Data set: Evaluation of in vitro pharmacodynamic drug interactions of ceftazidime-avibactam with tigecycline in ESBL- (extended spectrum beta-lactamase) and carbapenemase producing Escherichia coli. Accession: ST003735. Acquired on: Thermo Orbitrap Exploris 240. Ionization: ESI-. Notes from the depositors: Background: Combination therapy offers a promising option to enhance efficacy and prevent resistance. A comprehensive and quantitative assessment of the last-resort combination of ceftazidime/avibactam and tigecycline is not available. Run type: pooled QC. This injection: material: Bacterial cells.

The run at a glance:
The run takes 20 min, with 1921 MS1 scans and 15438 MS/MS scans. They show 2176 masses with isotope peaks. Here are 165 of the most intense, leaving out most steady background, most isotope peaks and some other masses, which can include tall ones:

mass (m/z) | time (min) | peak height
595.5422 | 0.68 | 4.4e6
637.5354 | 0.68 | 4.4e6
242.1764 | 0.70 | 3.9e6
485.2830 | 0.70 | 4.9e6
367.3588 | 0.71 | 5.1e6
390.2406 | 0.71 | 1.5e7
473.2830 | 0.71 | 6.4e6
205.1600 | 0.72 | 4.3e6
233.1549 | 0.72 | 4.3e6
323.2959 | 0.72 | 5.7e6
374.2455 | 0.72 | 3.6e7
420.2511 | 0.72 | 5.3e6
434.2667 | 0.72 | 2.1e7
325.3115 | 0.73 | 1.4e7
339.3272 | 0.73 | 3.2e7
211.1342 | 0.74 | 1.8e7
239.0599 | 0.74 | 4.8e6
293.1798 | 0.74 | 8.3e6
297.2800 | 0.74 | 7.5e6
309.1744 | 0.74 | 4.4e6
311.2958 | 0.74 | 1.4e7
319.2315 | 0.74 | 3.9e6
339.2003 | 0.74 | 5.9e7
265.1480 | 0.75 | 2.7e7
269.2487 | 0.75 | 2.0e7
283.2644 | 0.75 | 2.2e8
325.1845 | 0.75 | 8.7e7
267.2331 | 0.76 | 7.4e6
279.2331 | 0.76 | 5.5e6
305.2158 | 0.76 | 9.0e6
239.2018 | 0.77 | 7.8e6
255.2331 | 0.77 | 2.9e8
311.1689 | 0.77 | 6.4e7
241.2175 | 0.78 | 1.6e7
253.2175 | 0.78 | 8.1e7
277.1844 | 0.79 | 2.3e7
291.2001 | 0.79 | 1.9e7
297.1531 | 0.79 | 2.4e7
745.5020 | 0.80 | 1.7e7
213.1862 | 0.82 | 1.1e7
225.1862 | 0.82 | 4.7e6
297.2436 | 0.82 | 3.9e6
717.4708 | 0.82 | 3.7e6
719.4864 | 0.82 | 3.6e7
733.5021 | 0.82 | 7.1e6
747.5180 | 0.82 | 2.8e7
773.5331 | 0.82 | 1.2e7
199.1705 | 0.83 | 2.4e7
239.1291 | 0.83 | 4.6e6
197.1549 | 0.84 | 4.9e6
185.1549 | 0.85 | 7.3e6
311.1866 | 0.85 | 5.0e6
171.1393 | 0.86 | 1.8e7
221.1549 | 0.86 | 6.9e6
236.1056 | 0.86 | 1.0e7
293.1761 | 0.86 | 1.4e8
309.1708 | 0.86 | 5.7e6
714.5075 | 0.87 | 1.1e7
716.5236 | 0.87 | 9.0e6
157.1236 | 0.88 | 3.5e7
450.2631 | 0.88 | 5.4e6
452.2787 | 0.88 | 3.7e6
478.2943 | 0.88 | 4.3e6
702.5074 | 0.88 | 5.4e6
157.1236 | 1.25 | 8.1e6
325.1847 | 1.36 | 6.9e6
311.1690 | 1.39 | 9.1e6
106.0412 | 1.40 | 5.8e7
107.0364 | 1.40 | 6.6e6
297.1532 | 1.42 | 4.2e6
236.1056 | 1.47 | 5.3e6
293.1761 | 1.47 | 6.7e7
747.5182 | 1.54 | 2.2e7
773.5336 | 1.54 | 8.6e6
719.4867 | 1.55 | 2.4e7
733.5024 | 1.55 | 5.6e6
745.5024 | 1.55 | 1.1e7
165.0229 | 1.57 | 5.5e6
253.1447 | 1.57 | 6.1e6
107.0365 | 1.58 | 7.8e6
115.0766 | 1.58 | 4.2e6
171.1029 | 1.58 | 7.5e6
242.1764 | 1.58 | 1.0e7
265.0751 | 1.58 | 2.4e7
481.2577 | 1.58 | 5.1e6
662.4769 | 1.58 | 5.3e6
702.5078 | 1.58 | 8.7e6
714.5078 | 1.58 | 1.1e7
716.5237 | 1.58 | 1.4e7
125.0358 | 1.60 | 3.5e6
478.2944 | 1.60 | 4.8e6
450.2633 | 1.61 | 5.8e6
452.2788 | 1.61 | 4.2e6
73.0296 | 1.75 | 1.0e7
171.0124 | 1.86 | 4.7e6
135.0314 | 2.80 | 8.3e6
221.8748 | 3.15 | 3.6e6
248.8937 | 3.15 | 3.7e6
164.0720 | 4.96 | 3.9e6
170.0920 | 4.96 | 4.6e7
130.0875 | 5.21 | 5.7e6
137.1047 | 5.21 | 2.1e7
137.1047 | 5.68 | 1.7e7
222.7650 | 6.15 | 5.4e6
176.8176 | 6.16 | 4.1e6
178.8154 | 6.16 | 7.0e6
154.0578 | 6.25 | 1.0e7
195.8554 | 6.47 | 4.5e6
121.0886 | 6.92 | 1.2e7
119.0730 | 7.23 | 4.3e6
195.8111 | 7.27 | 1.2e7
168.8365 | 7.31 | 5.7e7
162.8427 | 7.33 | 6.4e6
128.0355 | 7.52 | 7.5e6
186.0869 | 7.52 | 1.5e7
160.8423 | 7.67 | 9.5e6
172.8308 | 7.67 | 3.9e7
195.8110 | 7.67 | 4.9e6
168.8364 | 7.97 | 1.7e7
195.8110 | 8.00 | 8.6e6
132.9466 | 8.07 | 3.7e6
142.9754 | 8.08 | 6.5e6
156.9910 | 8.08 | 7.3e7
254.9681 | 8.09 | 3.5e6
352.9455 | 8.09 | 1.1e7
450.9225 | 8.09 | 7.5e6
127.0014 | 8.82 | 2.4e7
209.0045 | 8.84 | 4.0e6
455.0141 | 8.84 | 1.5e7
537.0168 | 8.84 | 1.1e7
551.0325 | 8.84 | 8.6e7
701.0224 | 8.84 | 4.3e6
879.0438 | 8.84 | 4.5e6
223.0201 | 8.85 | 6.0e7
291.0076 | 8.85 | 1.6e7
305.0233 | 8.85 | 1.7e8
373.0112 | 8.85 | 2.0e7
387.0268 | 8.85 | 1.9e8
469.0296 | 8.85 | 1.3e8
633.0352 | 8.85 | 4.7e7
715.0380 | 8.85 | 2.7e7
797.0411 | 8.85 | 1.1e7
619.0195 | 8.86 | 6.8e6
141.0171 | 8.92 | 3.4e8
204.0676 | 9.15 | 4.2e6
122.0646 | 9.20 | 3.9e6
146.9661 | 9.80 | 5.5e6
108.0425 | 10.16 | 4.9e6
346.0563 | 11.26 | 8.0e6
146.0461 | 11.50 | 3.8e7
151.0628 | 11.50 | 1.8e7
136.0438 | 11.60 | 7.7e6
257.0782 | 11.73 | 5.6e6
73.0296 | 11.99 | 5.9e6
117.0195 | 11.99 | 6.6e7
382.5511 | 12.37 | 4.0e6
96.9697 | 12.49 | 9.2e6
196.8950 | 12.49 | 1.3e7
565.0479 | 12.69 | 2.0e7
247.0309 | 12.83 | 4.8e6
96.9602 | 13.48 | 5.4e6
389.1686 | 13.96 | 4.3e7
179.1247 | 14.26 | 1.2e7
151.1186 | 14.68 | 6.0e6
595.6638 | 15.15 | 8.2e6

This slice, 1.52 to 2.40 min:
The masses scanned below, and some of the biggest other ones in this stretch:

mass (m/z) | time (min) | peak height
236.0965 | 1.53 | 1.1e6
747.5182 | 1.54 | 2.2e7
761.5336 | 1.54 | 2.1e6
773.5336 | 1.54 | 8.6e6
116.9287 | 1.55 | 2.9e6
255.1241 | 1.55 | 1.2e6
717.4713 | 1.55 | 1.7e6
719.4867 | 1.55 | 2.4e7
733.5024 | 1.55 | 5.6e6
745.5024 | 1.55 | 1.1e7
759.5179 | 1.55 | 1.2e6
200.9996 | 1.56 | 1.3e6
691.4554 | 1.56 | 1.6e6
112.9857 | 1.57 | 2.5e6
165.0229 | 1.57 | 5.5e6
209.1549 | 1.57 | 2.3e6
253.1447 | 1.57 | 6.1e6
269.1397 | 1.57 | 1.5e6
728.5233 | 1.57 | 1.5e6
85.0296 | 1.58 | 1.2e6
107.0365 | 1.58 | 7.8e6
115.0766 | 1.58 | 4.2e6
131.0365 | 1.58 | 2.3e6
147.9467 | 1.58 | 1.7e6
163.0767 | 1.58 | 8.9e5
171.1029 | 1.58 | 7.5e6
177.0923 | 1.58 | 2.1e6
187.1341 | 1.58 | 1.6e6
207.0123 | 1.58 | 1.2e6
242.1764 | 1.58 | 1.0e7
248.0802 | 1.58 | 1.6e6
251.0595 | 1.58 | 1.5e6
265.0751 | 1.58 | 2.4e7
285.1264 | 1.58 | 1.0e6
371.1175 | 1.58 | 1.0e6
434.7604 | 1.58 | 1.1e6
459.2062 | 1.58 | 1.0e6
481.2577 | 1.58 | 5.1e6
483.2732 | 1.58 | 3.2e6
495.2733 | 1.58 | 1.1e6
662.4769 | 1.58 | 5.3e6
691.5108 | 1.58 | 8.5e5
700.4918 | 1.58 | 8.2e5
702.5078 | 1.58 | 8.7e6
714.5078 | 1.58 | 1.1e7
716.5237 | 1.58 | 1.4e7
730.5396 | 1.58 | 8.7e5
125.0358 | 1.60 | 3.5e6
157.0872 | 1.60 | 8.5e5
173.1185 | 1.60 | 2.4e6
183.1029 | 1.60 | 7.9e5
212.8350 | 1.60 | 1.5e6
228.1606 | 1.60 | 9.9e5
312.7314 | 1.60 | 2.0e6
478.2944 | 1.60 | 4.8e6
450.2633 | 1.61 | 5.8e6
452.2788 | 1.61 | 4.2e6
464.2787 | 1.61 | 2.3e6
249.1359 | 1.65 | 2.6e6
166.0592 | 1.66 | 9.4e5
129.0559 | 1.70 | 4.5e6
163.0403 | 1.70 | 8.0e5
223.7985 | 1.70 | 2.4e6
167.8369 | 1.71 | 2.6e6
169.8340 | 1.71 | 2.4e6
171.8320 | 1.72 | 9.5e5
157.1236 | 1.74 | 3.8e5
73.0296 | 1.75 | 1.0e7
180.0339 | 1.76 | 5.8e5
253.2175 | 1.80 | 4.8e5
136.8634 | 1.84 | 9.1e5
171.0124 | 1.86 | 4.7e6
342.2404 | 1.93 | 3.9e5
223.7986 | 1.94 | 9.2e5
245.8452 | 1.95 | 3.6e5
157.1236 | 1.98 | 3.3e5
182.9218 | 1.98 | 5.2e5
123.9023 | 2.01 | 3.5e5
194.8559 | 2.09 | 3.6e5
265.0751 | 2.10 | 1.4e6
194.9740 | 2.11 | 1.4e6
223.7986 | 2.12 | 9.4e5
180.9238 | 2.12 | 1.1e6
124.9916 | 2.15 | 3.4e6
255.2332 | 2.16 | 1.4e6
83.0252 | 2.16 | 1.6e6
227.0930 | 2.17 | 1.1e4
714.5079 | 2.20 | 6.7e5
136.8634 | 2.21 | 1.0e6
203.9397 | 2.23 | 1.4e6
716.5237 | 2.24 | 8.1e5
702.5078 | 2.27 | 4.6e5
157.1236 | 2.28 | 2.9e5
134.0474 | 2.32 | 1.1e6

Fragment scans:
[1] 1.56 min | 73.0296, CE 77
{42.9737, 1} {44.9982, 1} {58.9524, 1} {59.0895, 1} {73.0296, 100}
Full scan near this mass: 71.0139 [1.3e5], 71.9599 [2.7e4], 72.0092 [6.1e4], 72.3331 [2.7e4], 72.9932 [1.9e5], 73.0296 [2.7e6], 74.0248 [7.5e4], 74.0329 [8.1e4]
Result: Composition C3H5O2-; not identified further.

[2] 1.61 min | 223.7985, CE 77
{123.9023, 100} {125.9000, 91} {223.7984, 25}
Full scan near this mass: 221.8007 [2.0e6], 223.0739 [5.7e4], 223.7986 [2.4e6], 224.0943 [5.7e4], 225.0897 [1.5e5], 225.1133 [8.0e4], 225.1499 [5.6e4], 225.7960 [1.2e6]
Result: Likely inorganic or metal-containing ion. A better scan would help confirm this.

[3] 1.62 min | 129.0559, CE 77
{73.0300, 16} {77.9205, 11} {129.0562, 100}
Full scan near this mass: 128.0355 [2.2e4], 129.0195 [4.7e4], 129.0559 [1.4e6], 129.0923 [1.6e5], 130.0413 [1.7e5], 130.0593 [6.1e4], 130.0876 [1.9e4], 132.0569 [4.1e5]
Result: Composition C6H9O3-; not identified further. A better scan would help confirm this.
Possible structures for C6H10O3 [M-H]- (probability): 0.15 Propionic anhydride, CCC(=O)OC(=O)CC; 0.03 3-oxopropyl propanoate, CCC(=O)OCCC=O; 0.82 other
Annotated peaks: m/z 73.0300 C3H5O2- (C3H4O lost); m/z 129.0562 C6H9O3- (precursor)

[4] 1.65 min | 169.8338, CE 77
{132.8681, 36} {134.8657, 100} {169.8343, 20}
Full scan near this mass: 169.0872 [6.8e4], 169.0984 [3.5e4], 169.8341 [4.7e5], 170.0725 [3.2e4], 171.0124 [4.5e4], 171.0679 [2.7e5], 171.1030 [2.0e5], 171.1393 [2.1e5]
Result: Likely inorganic or metal-containing ion. A better scan would help confirm this.

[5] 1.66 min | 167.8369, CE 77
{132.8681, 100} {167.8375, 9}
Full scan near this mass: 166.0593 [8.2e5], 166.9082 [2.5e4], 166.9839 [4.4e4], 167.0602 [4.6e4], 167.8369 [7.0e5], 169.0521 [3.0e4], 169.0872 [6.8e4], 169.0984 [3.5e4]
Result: Likely inorganic or metal-containing ion.

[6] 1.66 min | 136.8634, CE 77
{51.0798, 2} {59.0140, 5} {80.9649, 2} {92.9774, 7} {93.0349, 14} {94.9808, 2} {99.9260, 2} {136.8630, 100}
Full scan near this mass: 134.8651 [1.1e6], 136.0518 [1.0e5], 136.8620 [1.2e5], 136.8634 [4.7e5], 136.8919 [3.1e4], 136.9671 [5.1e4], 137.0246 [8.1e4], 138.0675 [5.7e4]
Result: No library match. No confident formula.

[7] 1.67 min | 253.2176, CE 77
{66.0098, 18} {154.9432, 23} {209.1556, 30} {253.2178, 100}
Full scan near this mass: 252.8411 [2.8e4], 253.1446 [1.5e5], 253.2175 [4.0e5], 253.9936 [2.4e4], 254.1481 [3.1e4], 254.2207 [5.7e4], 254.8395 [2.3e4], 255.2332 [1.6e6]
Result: Composition C16H29O2-; not identified further. Possibly formed in the source.

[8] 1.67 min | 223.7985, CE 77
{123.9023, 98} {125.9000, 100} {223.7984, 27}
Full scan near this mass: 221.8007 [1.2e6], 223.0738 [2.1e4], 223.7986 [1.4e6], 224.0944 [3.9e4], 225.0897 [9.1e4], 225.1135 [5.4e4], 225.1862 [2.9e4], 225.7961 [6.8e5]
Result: Likely inorganic or metal-containing ion. A better scan would help confirm this.

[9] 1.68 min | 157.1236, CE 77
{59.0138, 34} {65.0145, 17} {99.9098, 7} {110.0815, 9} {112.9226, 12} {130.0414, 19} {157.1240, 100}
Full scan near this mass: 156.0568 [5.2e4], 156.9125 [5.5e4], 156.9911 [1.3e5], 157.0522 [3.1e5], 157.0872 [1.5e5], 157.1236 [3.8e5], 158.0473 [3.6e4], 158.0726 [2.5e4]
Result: Ion C9H17O2-, likely [M-H]- of C9H18O2; structure open. The spectrum may be mixed.

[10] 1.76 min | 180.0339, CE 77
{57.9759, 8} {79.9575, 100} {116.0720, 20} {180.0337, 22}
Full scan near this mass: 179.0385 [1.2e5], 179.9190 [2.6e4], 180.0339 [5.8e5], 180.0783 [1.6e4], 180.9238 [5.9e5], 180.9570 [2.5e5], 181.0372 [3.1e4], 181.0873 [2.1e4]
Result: Ion C5H10NO4S-, likely [M-H]- of C5H11NO4S; structure open.
Possible structures for C5H11NO4S [M-H]- (probability): 0.16 diethylamino(oxo)methanesulfonic acid, CCN(CC)C(=O)S(=O)(=O)O; 0.08 CC(C)C(N)C(=O)S(=O)(=O)O (in silico); 0.07 Acamprosate, CC(=O)NCCCS(=O)(=O)O; 0.69 other
Annotated peaks: m/z 57.9759 CNS-; m/z 116.0720 C5H10NO2- (O2S lost); m/z 180.0337 C5H10NO4S- (precursor)

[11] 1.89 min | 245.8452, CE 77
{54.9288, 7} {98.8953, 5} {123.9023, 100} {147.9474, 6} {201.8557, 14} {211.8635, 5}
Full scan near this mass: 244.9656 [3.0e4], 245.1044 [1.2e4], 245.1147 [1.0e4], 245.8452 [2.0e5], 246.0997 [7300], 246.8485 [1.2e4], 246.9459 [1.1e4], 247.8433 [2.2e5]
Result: Likely inorganic or metal-containing ion.

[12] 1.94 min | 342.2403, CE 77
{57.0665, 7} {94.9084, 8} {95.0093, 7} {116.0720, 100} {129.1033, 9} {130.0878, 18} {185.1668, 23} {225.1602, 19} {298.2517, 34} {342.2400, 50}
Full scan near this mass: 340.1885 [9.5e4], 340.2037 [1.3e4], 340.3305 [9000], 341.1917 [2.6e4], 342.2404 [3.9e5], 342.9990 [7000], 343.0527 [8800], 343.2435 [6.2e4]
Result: Ion C17H32N3O4-, likely [M-H]- of C17H33N3O4; structure open.
Annotated peaks: m/z 116.0720 C5H10NO2-; m/z 129.1033 C6H13N2O-; m/z 130.0878 C6H12NO2-; m/z 185.1668 C10H21N2O-; m/z 225.1602 C12H21N2O2-; m/z 342.2400 C17H32N3O4- (precursor)

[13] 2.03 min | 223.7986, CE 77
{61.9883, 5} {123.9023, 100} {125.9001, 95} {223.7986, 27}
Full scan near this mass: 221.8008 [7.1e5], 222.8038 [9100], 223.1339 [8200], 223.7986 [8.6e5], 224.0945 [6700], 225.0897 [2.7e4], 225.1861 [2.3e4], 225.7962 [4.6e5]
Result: Likely inorganic or metal-containing ion.

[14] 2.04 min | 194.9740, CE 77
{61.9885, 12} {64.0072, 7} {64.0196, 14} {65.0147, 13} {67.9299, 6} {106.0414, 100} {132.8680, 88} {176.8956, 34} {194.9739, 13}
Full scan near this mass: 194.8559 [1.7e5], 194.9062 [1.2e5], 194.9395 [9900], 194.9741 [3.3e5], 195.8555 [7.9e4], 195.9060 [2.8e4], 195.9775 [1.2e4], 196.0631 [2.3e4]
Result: Likely inorganic or metal-containing ion. A better scan would help confirm this.

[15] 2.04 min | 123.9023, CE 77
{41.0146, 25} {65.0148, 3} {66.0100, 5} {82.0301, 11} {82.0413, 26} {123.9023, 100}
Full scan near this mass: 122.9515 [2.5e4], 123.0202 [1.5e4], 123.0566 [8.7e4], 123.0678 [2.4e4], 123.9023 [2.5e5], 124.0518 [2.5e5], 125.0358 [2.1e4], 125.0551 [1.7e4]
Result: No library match. No confident formula. The spectrum may be mixed.

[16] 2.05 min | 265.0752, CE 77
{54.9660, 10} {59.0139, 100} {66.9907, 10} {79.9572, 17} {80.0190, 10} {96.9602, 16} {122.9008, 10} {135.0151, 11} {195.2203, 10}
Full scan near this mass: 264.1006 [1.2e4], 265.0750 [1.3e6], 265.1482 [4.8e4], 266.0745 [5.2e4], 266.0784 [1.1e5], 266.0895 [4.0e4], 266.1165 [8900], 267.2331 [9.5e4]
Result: Composition C10H17O6S-; not identified further. A better scan would help confirm this.
Annotated peaks: m/z 59.0139 C2H3O2-; m/z 96.9602 HO4S-

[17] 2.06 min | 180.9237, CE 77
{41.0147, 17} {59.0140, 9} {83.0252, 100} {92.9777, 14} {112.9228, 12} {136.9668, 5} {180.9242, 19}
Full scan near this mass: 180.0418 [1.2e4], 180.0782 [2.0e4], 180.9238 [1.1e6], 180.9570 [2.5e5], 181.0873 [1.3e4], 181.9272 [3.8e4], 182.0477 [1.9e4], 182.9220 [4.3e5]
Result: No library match. No confident formula.

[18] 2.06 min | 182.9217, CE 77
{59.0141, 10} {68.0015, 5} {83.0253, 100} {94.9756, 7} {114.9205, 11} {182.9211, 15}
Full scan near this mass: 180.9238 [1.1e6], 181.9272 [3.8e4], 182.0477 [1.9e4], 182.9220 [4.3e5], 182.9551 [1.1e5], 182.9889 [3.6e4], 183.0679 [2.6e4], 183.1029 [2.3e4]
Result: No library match. No confident formula.

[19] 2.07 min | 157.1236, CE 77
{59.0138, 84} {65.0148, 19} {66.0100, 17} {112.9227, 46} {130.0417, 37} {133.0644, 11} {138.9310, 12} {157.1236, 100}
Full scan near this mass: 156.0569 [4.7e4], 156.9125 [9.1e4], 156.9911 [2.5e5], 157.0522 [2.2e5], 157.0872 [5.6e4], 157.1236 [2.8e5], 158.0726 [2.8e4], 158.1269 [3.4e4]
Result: Ion C9H17O2-, likely [M-H]- of C9H18O2; structure open. The spectrum may be mixed.

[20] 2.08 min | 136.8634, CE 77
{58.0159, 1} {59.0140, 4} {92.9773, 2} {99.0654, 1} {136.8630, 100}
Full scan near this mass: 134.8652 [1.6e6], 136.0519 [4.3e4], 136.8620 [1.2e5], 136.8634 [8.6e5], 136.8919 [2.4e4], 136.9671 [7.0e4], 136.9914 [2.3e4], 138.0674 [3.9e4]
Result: Likely inorganic or metal-containing ion. A better scan would help confirm this.

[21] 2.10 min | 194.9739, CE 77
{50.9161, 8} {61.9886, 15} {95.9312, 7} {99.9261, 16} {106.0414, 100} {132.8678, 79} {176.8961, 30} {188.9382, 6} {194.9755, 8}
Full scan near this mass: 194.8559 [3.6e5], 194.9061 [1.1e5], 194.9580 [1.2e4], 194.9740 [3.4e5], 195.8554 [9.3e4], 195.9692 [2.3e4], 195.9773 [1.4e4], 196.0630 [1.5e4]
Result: Likely inorganic or metal-containing ion. A better scan would help confirm this. The spectrum may be mixed.

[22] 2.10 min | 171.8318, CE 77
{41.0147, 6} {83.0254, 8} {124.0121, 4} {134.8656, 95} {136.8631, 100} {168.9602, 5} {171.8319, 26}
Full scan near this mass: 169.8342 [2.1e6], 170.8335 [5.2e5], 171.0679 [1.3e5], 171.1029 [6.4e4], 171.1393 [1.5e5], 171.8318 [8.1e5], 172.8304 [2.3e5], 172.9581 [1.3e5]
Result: Likely inorganic or metal-containing ion. A better scan would help confirm this.

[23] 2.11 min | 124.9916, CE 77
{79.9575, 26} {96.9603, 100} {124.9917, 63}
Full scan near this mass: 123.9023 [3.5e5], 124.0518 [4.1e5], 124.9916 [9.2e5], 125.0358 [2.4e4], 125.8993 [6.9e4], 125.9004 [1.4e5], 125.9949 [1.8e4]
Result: Likely Ethyl sulfate, CCOS(=O)(=O)O (C2H6O4S, [M-H]-). Likely class: Organic sulfuric acids and derivatives.
Possible structures for C2H6O4S [M-H]- (probability): 0.80 Ethyl sulfate, CCOS(=O)(=O)O; 0.20 other
Annotated peaks: m/z 96.9603 HO4S- hydrogen sulfate; m/z 124.9917 C2H5O4S- (precursor)

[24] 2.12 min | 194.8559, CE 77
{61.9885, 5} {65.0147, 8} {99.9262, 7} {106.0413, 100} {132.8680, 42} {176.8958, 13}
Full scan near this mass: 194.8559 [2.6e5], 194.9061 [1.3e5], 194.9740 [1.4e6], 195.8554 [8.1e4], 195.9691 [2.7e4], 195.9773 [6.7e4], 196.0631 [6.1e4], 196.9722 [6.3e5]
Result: Likely inorganic or metal-containing ion. A better scan would help confirm this. The spectrum may be mixed.

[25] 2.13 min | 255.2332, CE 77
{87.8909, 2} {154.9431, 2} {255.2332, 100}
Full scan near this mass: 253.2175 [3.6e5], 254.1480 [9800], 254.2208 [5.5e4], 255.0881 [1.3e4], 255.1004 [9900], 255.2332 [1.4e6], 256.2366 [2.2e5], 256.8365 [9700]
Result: Composition C16H31O2-; not identified further. A better scan would help confirm this.

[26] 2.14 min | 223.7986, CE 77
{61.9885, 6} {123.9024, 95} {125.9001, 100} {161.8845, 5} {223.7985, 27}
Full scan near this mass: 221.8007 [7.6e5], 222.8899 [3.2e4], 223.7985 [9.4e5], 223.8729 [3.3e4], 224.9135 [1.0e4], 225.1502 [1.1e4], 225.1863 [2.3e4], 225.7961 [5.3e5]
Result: Likely inorganic or metal-containing ion.

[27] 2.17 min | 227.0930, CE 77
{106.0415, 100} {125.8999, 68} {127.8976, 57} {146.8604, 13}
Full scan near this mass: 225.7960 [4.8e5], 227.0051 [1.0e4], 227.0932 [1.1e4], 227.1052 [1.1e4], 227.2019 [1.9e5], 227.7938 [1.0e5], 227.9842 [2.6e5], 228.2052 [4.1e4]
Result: Best ion formula, uncertain: C11H15O5-. Much of the strong signal is not assigned to this ion. The spectrum may be mixed.

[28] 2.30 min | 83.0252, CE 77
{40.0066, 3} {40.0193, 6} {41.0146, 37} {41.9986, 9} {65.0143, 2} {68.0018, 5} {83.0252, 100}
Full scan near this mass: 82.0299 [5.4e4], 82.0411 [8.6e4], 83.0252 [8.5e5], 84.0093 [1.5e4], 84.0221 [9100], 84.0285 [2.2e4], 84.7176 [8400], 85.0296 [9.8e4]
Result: Composition C3H3N2O-; not identified further.
Annotated peaks: m/z 40.0193 C2H2N- (HNCO lost); m/z 41.9986 CNO- (C2H3N lost); m/z 65.0143 C3HN2- (H2O lost); m/z 68.0018 C2N2O-•; m/z 83.0252 C3H3N2O- (precursor)

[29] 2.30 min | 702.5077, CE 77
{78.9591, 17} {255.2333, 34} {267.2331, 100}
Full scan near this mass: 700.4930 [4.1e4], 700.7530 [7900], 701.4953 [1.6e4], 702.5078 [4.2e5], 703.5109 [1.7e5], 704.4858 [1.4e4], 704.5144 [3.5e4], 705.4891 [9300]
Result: Level 3: PE 16:0_17:1 | C38H74NO8P | [M-H]-.
Annotated peaks: m/z 78.9591 O3P-; m/z 255.2333 C16H31O2-; m/z 267.2331 C17H31O2-

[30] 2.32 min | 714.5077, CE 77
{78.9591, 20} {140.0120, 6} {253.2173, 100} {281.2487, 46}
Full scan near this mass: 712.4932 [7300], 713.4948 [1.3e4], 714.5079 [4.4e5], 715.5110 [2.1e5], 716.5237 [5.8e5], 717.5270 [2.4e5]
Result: PE 16:1_18:1, C39H74NO8P, [M-H]-; phosphatidylethanolamine by its class-specific fragments. Double-bond positions are not determined.
Annotated peaks: m/z 78.9591 O3P-; m/z 140.0120 C2H7NO4P-; m/z 253.2173 C16H29O2-; m/z 281.2487 C18H33O2-

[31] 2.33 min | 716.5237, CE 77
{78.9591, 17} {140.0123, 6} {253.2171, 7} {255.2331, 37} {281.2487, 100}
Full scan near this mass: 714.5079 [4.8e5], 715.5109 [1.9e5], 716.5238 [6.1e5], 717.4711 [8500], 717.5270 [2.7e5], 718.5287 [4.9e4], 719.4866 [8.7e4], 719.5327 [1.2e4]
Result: [M-H]- of PE 16:0_18:1, C39H76NO8P (rule-based lipid annotation).
Annotated peaks: m/z 78.9591 O3P-; m/z 140.0123 C2H7NO4P-; m/z 253.2171 C16H29O2-; m/z 255.2331 C16H31O2-; m/z 281.2487 C18H33O2-

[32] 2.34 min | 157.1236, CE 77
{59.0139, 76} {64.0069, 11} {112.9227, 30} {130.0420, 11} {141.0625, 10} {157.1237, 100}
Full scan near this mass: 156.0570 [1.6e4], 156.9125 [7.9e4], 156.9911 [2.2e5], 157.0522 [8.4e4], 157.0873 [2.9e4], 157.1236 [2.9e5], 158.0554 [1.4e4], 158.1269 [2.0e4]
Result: Ion C9H17O2-, likely [M-H]- of C9H18O2; structure open.
Possible structures for C9H18O2 [M-H]- (probability): 0.33 3,5,5-trimethyl-hexanoic acid, CC(CC(=O)O)CC(C)(C)C; 0.03 Heptyl acetate, CCCCCCCOC(C)=O; 0.64 other
Annotated peaks: m/z 59.0139 C2H3O2- (C7H14 lost); m/z 157.1237 C9H17O2- (precursor)

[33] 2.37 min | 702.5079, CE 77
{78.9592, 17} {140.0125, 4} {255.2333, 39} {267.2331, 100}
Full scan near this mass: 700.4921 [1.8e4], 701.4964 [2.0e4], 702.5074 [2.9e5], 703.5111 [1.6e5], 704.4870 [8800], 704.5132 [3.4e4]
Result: Fragments are those of a phosphatidylethanolamine. Mass fits PE 16:0_17:1, C38H74NO8P, as [M-H]-.
Annotated peaks: m/z 78.9592 O3P-; m/z 140.0125 C2H7NO4P-; m/z 255.2333 C16H31O2-; m/z 267.2331 C17H31O2-

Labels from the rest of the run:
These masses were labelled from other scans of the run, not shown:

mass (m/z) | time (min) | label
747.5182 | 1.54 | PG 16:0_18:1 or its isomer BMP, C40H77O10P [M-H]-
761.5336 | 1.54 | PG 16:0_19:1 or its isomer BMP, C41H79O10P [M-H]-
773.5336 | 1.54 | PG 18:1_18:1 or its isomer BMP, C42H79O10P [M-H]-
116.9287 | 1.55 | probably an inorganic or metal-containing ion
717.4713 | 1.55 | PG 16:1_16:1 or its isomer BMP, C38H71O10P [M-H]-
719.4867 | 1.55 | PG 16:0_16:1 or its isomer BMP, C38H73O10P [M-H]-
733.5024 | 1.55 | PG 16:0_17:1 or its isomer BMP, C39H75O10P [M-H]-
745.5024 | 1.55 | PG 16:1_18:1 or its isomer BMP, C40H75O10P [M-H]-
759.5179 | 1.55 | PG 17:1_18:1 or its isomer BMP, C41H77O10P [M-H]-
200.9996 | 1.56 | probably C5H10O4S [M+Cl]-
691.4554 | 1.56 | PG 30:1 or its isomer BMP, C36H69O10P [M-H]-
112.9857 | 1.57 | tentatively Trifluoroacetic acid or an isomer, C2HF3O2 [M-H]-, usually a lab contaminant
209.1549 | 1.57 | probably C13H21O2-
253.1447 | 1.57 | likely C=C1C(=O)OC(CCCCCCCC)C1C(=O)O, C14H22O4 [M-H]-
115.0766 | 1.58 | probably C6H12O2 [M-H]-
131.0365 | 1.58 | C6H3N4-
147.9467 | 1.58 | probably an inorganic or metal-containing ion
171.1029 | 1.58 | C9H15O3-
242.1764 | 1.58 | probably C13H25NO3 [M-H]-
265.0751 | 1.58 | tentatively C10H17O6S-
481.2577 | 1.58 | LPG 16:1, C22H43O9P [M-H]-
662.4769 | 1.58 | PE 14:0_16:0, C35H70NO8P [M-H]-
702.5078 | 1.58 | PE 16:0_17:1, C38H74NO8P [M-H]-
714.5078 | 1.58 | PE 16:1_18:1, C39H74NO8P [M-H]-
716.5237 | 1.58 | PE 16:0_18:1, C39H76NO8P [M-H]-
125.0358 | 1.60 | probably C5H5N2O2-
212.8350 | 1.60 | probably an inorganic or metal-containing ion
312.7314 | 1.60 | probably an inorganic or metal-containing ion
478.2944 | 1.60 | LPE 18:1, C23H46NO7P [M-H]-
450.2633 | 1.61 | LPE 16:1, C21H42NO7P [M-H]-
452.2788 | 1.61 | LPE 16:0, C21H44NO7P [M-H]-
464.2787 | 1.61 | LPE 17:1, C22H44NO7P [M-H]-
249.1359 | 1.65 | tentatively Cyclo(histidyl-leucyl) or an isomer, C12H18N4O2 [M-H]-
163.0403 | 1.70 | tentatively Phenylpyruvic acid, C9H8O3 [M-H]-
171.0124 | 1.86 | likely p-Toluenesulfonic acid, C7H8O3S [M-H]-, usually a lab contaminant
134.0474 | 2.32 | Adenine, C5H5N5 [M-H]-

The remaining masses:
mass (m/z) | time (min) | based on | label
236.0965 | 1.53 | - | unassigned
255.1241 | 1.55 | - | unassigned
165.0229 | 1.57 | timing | probably [M-H]- of the molecule that gives 200.9996 (C5H10O4S)
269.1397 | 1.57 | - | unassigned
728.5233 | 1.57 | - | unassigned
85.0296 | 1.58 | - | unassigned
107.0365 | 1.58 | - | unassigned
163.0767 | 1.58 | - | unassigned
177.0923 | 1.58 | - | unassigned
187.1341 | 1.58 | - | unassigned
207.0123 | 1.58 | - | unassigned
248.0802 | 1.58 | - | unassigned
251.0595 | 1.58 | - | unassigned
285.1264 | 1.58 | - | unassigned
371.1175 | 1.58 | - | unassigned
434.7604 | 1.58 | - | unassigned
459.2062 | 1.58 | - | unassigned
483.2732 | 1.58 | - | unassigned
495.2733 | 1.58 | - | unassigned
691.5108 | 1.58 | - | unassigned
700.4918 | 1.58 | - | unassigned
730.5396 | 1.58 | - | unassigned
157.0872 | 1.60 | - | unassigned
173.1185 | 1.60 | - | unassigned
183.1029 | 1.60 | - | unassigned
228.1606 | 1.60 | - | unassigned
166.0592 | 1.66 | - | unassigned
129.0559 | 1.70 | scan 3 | probably C6H9O3-
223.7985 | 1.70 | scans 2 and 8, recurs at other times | probably an inorganic or metal-containing ion (perhaps background, or a peak's tail)
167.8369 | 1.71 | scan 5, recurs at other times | probably an inorganic or metal-containing ion (perhaps background, or a peak's tail)
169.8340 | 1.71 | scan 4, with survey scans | probably an isotope peak of 167.8369
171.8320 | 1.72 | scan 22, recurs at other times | probably an inorganic or metal-containing ion (perhaps background, or a peak's tail)
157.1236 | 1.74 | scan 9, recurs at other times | probably C9H18O2 [M-H]- (the spectrum may be mixed) (perhaps background, or a peak's tail)
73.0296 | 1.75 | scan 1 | probably C3H5O2-
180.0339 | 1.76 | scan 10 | probably C5H11NO4S [M-H]-
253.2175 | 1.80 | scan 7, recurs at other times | probably C16H29O2- (perhaps background, or a peak's tail)
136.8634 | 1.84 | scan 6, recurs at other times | unassigned (perhaps background, or a peak's tail)
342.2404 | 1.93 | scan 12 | probably C17H33N3O4 [M-H]-
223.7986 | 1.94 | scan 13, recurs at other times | probably an inorganic or metal-containing ion (perhaps background, or a peak's tail)
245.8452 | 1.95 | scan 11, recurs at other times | probably an inorganic or metal-containing ion (perhaps background, or a peak's tail)
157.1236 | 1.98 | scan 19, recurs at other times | probably C9H18O2 [M-H]- (the spectrum may be mixed) (perhaps background, or a peak's tail)
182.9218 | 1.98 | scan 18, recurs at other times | unassigned (perhaps background, or a peak's tail)
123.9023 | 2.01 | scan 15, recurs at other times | unassigned (perhaps background, or a peak's tail)
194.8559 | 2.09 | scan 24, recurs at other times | probably an inorganic or metal-containing ion (perhaps background, or a peak's tail)
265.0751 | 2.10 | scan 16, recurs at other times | probably C10H17O6S- (perhaps background, or a peak's tail)
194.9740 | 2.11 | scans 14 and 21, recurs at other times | probably an inorganic or metal-containing ion (perhaps background, or a peak's tail)
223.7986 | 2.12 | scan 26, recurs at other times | probably an inorganic or metal-containing ion (perhaps background, or a peak's tail)
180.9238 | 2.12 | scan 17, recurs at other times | unassigned (perhaps background, or a peak's tail)
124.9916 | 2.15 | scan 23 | likely Ethyl sulfate, C2H6O4S [M-H]-
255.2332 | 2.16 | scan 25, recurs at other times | probably C16H31O2- (perhaps background, or a peak's tail)
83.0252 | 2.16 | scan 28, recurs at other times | C3H3N2O- (perhaps background, or a peak's tail)
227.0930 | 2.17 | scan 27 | tentatively C11H15O5- (the spectrum may be mixed)
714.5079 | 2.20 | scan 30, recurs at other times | PE 16:1_18:1, C39H74NO8P [M-H]- (perhaps background, or a peak's tail)
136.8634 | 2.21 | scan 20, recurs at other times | probably an inorganic or metal-containing ion (perhaps background, or a peak's tail)
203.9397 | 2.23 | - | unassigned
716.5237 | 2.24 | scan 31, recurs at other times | PE 16:0_18:1, C39H76NO8P [M-H]- (perhaps background, or a peak's tail)
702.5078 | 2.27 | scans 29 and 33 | PE 16:0_17:1, C38H74NO8P [M-H]-
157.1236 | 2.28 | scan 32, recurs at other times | probably C9H18O2 [M-H]- (perhaps background, or a peak's tail)

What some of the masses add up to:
- At 1.56 min, 2 masses probably come from one molecule, C5H10O4S: 200.9996 [M+Cl]- and 165.0229 [M-H]-.